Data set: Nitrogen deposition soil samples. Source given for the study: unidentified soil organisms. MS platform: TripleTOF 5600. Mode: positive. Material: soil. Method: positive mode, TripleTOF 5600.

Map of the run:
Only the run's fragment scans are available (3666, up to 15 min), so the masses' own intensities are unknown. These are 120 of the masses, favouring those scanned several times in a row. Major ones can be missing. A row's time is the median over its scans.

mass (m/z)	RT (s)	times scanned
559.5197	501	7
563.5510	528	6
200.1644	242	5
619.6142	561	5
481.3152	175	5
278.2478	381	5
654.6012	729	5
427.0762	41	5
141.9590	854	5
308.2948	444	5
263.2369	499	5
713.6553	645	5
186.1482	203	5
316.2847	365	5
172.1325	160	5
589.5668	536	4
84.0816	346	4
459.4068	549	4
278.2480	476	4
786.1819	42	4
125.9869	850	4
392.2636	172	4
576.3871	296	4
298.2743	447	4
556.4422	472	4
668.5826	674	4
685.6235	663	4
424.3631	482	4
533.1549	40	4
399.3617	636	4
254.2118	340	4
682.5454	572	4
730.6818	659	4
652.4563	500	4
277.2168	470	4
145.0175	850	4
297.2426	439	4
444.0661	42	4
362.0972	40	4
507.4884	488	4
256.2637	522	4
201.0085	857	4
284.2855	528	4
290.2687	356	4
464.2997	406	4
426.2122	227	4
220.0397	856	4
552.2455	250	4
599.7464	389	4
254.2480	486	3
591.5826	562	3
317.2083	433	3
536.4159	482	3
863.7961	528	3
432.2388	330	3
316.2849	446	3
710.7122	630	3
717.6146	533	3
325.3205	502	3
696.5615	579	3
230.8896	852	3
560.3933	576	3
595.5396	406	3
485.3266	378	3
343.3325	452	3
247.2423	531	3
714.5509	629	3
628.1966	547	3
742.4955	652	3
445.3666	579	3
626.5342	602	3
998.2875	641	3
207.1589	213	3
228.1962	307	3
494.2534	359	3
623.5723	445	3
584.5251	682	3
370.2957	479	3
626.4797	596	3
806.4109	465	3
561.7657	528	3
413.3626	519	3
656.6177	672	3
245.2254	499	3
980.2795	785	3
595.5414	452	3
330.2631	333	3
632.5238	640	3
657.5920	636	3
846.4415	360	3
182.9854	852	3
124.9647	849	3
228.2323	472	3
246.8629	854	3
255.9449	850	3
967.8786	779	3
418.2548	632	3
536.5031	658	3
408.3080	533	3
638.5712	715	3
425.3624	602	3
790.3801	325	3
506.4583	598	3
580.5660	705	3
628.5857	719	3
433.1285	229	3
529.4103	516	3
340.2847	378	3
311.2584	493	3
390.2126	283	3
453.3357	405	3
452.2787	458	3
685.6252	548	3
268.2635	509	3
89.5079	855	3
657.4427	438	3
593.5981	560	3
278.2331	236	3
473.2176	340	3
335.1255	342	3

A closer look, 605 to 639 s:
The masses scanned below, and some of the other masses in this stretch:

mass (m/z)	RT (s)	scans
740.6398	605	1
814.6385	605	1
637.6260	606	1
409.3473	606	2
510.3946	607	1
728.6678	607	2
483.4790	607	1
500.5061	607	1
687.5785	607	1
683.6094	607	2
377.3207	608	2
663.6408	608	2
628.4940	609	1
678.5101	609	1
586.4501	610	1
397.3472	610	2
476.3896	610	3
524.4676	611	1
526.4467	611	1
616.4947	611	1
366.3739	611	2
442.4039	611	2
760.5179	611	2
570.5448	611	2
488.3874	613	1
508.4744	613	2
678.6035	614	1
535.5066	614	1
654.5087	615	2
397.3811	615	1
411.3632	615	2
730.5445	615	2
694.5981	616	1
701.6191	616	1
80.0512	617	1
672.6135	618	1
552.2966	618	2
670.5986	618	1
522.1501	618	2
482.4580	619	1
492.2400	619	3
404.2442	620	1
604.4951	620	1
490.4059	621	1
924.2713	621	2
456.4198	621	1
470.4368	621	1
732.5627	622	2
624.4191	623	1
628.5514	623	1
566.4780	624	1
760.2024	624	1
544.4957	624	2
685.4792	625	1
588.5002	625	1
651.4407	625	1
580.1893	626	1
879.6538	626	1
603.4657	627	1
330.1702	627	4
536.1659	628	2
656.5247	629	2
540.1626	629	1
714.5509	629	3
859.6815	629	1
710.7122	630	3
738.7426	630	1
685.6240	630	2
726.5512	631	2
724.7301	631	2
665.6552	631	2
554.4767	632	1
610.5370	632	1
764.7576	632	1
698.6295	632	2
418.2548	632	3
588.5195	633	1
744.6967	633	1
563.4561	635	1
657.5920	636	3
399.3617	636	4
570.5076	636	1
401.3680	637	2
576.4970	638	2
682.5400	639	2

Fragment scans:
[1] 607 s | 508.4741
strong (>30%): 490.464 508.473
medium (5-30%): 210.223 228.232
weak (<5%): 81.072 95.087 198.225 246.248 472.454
Tentatively the lipid Cer 32:2;O2 (C32H61NO3, [M+H]+).
Fragment ions:
210.223 C14H28N+
228.232 C14H30NO+
490.464 C32H60NO2+
508.473 C32H62NO3+ precursor

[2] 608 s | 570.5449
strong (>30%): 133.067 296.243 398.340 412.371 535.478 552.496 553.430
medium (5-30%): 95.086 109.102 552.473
Ion formula probably C35H72NO4+. Much of the strong signal is not assigned to this ion.

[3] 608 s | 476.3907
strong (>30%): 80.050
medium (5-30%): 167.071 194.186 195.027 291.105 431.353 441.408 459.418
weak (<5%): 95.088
Candidate ion formulas, none certain: C33H50NO+ 0.42. Fragments with one fitting formula: 80.050 C5H6N+.

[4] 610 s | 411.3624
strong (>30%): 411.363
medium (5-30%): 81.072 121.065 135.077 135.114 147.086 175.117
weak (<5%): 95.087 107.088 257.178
Ion formula probably C29H47O+.

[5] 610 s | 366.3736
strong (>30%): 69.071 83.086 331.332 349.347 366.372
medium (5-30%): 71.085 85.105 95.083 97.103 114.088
Ion formula C24H48NO+; adduct and structure open.

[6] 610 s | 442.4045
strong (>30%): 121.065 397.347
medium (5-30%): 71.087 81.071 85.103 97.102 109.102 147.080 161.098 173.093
Candidate ion formulas, none certain: C30H52NO+ 0.75. The first would be C30H51NO as [M+H]+. Assuming C30H52NO+: assigned product ions: 397.347 C28H45O+, 147.080 C10H11O+, 121.065 C8H9O+, 109.102 C8H13+, 97.102 C7H13+. Neutral losses: C2H7N to 397.347.

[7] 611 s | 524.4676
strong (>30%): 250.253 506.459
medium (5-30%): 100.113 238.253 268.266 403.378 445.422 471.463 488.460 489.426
Tentatively the lipid Cer 32:2;O3 (C32H61NO4, [M+H]+).
Fragment ions:
100.113 C6H14N+
238.253 C16H32N+
250.253 C17H32N+
403.378 C24H51O4+
506.459 C32H60NO3+

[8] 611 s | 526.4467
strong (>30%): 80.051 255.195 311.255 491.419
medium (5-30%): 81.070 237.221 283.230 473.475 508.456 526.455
Ion formula C31H60NO5+; adduct and structure open.

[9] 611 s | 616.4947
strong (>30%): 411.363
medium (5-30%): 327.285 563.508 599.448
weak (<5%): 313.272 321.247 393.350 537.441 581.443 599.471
Ion formula probably C38H66NO5+. Another ion of the same compound would help confirm this.
Fragment ions:
411.363 C29H47O+

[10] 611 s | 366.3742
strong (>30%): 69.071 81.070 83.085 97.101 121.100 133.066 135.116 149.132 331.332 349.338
Fragments with one fitting formula: 97.101 C7H13+, 83.085 C6H11+, 81.070 C6H9+, 69.071 C5H9+.

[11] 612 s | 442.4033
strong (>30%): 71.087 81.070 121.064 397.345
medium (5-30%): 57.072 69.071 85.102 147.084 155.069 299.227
Neutral losses: C2H7N to 397.345. Fragments with one fitting formula: 85.102 C6H13+, 81.070 C6H9+, 69.071 C5H9+.

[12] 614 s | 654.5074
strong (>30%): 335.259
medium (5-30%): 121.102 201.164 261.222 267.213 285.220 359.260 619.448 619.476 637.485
DG 18:3_20:5, C41H64O5, [M+NH4]+; diacylglycerol by its class-specific fragments.
Fragment ions:
121.102 C9H13+
201.164 C15H21+
261.222 C18H29O+
285.220 C20H29O+
335.259 C21H35O3+
359.260 C23H35O3+
619.476 C41H63O4+
637.485 C41H65O5+

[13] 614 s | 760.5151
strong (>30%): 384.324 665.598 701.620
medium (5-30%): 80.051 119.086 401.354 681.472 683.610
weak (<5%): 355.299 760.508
Fragments with one fitting formula: 119.086 C9H11+, 80.051 C5H6N+.

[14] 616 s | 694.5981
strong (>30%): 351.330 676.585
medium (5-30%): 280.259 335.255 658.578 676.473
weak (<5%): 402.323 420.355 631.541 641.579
Ion formula C42H80NO6+; adduct and structure open.
Fragment ions:
402.323 C22H44NO5+
658.578 C42H76NO4+
676.585 C42H78NO5+
Possible structures for C42H79NO6 [M+H]+ (probability):
24-(17-carboxyheptadecanoylamino)-18-oxotetracosanoic acid, O=C(O)CCCCCCCCCCCCCCCCC(=O)CCCCCCNC(=O)CCCCCCCCCCCCCCCCC(=O)O (15%)
CCCCCC=CCC=CCCCCCCCCOCC(OCCCCCCCCC=CCC=CCCCCC)C(O)(O)N(C)C(C)(O)O (8%)
CCCCCCCCCCCCCC=CC(O)C(COC(=O)CCC(=O)O)NC(=O)CCCCCCCCCCCCCCCCCCC (4%)
none of these (73%)

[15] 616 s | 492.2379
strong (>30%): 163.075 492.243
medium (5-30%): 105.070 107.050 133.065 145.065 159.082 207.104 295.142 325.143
Candidate ion formulas, none certain: C21H38N3O8S+ 0.25. Fragments with one fitting formula: 107.050 C7H7O+, 105.070 C8H9+.

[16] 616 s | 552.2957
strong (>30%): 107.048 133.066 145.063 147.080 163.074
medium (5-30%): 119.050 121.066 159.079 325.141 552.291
Ion formula probably C32H42NO7+. A better scan would help confirm this.

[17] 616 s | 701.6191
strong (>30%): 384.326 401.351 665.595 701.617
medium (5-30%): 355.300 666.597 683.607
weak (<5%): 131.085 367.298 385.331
[M+H]+ of C44H80N2O4; a weak lead is CCCCCCC(O)CCCCCCCCCCC(=O)NCc1cccc(CNC(=O)CCCCCCCCCCC(O)CCCCCC)c1 or something close to it. Likely class: Fatty Acyls.
Fragment ions:
355.300 C25H39O+
384.326 C26H42NO+
401.351 C26H45N2O+
665.595 C44H77N2O2+
683.607 C44H79N2O3+
701.617 C44H81N2O4+ precursor

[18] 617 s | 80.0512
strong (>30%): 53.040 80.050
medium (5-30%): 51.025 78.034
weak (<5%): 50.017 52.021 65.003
Ion formula C5H6N+; adduct and structure open.

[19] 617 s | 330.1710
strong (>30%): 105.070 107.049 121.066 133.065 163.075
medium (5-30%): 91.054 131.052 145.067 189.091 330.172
[M+NH4]+ of C19H20O4; a weak lead is c1cc(OCC2CO2)ccc1Cc1ccc(OCC2CO2)cc1 or something close to it.
Fragment ions:
91.054 C7H7+
105.070 C8H9+
107.049 C7H7O+
121.066 C8H9O+
133.065 C9H9O+
163.075 C10H11O2+
189.091 C12H13O2+
330.172 C19H24NO4+ precursor
Possible structures for C19H20O4 [M+NH4]+ (probability):
c1cc(OCC2CO2)ccc1Cc1ccc(OCC2CO2)cc1 (30%)
c1ccc(OCC2CO2)c(Cc2ccccc2OCC2CO2)c1 (12%)
c1ccc(OCC2CO2)c(Cc2ccc(OCC3CO3)cc2)c1 (7%)
none of these (51%)

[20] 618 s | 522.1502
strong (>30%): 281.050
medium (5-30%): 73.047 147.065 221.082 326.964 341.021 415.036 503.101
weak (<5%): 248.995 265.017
Reads as siloxane background ion.

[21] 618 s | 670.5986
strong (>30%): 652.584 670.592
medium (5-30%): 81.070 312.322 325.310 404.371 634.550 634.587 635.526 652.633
Ion formula probably C40H80NO6+.
Fragment ions:
81.070 C6H9+
325.310 C21H41O2+
404.371 C23H50NO4+
652.584 C40H78NO5+
670.592 C40H80NO6+ precursor

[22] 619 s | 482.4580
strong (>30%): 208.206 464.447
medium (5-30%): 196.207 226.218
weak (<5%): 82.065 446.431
Tentatively the lipid Cer 30:1;O2 (C30H59NO3, [M+H]+).
Fragment ions:
196.207 C13H26N+
208.206 C14H26N+
226.218 C14H28NO+
464.447 C30H58NO2+

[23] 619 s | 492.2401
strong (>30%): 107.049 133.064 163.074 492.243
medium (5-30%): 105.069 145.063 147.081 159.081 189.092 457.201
Neutral losses: H2O + NH3 to 457.201.

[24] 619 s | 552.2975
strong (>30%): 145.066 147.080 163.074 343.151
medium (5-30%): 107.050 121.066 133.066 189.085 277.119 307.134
Fragments with one fitting formula: 121.066 C8H9O+, 107.050 C7H7O+.

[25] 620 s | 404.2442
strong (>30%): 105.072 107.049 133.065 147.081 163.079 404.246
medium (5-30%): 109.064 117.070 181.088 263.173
Ion C23H34NO5+, likely [M+H]+ of C23H33NO5; structure open.
Fragment ions:
107.049 C7H7O+
109.064 C7H9O+
117.070 C9H9+
133.065 C9H9O+
147.081 C10H11O+
181.088 C13H11N+•
404.246 C23H34NO5+ precursor

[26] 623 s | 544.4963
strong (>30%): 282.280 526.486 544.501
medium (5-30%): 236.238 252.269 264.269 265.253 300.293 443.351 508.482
Tentatively the lipid Cer 32:0;O4 (C32H65NO5, [M+H]+).
Fragment ions:
236.238 C16H30N+
252.269 C17H34N+
264.269 C18H34N+
265.253 C18H33O+
282.280 C18H36NO+
526.486 C32H64NO4+

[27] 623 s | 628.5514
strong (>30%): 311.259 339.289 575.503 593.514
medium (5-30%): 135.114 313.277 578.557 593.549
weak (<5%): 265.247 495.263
Ion formula C37H74NO6+; adduct and structure open.
Fragment ions:
311.259 C19H35O3+
313.277 C22H35N+•
339.289 C21H39O3+
575.503 C37H67O4+
593.514 C37H69O5+

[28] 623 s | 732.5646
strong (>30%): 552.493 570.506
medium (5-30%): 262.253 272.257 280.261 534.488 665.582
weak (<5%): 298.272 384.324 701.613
Tentatively the lipid HexCer 34:1;O4 (C40H77NO10, [M+H]+).
Fragment ions:
262.253 C18H32N+
272.257 C16H34NO2+
534.488 C34H64NO3+
552.493 C38H64O2+•
570.506 C34H68NO5+

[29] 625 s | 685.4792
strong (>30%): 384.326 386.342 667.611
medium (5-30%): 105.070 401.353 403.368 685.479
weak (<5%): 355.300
Ion formula C43H66NaO5+; adduct and structure open. Another ion of the same compound would help confirm this. Much of the strong signal is not assigned to this ion.

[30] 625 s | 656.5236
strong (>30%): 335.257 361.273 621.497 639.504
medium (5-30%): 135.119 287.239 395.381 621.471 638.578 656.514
Ion formula probably C41H70NO5+.
Fragment ions:
287.239 C20H31O+
335.257 C21H35O3+
361.273 C23H37O3+

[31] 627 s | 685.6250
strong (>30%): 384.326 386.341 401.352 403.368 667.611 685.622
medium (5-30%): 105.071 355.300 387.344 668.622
Ion C44H81N2O3+, likely [M+H]+ of C44H80N2O3; structure open.
Fragment ions:
105.071 C8H9+
355.300 C25H39O+
384.326 C26H42NO+
386.341 C26H44NO+
401.352 C26H45N2O+
403.368 C26H47N2O+
667.611 C44H79N2O2+
668.622 C44H80N2O2+•
685.622 C44H81N2O3+ precursor
Possible structures for C44H80N2O3 [M+H]+ (probability):
CCCCCCCCCCCCCCCCCC(=O)NCc1cccc(CNC(=O)CCCCCCCCCCC(O)CCCCCC)c1 (23%)
CCCCCCCCCCCCCCCCCC(=O)NCc1cccc(CNC(=O)CCCCCCCCCCCCCCCCCO)c1 (in silico) (3%)
none of these (74%)

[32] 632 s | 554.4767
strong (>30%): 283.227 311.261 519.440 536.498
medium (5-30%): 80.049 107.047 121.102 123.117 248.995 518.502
Fragments are those of a diacylglycerol. Mass fits DG 14:1_16:1, C33H60O5, as [M+NH4]+.
Fragment ions:
80.049 C5H6N+
121.102 C9H13+
123.117 C9H15+
283.227 C17H31O3+
519.440 C33H59O4+

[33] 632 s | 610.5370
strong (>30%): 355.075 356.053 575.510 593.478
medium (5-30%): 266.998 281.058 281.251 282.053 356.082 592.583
No confident match or formula.

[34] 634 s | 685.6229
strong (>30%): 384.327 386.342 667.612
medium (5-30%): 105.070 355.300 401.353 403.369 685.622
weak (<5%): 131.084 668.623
Ion formula probably C44H81N2O3+. Likely class: Fatty Acyls.
Fragment ions:
105.070 C8H9+
355.300 C25H39O+
384.327 C26H42NO+
386.342 C26H44NO+
401.353 C26H45N2O+
403.369 C26H47N2O+
667.612 C44H79N2O2+
685.622 C44H81N2O3+ precursor

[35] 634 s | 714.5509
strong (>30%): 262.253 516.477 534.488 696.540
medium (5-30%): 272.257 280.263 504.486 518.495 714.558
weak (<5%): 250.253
Tentatively the lipid HexCer 34:2;O3 (C40H75NO9, [M+H]+).
Fragment ions:
250.253 C17H32N+
262.253 C18H32N+
272.257 C16H34NO2+
280.263 C18H34NO+
516.477 C34H62NO2+
518.495 C34H64NO2+
534.488 C34H64NO3+
696.540 C40H74NO8+
714.558 C40H76NO9+ precursor

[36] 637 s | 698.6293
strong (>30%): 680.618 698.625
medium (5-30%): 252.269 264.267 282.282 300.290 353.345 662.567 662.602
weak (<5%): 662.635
Ion formula probably C42H84NO6+. A better scan would help confirm this.
Fragment ions:
252.269 C17H34N+
264.267 C18H34N+
300.290 C18H38NO2+
680.618 C42H82NO5+
698.625 C42H84NO6+ precursor

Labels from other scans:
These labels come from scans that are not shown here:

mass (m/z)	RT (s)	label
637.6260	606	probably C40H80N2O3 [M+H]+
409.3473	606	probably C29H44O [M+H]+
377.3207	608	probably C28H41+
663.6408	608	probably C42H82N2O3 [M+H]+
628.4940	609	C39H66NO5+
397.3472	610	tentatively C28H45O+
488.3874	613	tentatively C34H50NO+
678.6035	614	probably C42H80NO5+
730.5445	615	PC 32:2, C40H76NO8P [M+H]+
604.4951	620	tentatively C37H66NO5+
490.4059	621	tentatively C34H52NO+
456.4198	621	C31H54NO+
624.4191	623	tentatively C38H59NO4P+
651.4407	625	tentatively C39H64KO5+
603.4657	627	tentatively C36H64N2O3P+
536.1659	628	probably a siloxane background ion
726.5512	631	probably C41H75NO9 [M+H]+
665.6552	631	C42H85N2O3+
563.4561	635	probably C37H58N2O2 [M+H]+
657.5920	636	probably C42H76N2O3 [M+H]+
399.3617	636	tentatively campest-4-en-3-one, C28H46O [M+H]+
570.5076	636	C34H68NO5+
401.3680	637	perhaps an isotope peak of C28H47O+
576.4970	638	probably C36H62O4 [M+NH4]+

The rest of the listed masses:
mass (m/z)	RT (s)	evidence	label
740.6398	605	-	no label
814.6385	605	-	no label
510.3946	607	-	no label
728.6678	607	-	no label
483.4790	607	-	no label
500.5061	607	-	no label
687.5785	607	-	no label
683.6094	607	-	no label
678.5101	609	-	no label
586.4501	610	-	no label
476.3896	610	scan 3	no label
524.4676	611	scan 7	tentatively Cer 32:2;O3, C32H61NO4 [M+H]+
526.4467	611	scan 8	probably C31H60NO5+
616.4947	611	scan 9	tentatively C38H66NO5+
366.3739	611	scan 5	probably C24H48NO+
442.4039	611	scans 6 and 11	no label
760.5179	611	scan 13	no label
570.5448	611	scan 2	tentatively C35H72NO4+ (the spectrum may be mixed)
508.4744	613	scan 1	tentatively Cer 32:2;O2, C32H61NO3 [M+H]+
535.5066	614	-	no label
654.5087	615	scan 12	DG 18:3_20:5, C41H64O5 [M+NH4]+
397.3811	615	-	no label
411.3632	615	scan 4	tentatively C29H47O+
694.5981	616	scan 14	C42H80NO6+
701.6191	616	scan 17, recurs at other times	tentatively CCCCCCC(O)CCCCCCCCCCC(=O)NCc1cccc(CNC(=O)CCCCCCCCCCC(O)CCCCCC)c1 or an isomer, C44H80N2O4 [M+H]+, usually a lab contaminant (perhaps background, or a peak's tail)
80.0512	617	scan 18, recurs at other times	probably C5H6N+ (perhaps background, or a peak's tail)
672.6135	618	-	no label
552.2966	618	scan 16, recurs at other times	tentatively C32H42NO7+ (perhaps background, or a peak's tail)
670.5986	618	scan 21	tentatively C40H80NO6+
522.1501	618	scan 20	probably a siloxane background ion
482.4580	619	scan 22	tentatively Cer 30:1;O2, C30H59NO3 [M+H]+
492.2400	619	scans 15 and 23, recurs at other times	no label (perhaps background, or a peak's tail)
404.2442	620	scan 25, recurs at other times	probably C23H33NO5 [M+H]+ (perhaps background, or a peak's tail)
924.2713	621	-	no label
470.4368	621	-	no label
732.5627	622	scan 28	tentatively HexCer 34:1;O4, C40H77NO10 [M+H]+
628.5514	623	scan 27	C37H74NO6+
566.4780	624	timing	probably [M+Na]+ of the molecule that gives 544.4957 (tentatively Cer 32:0;O4)
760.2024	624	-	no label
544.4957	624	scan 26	tentatively Cer 32:0;O4, C32H65NO5 [M+H]+
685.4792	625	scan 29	probably C43H66NaO5+ (the spectrum may be mixed)
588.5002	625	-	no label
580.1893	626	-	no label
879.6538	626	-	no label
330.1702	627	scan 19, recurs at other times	tentatively c1cc(OCC2CO2)ccc1Cc1ccc(OCC2CO2)cc1 or an isomer, C19H20O4 [M+NH4]+, usually a lab contaminant (perhaps background, or a peak's tail)
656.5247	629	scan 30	tentatively C41H70NO5+
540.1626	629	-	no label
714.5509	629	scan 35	tentatively HexCer 34:2;O3, C40H75NO9 [M+H]+
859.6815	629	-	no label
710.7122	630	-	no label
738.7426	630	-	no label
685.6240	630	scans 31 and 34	probably C44H80N2O3 [M+H]+
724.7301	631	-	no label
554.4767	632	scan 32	DG 14:1_16:1, C33H60O5 [M+NH4]+
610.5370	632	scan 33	no label
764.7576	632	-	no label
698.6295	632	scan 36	tentatively C42H84NO6+
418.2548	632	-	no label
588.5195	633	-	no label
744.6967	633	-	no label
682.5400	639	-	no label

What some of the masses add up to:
- At 624 s, 2 masses probably come from one molecule, tentatively Cer 32:0;O4 (C32H65NO5): 544.4957 [M+H]+ and 566.4780 [M+Na]+.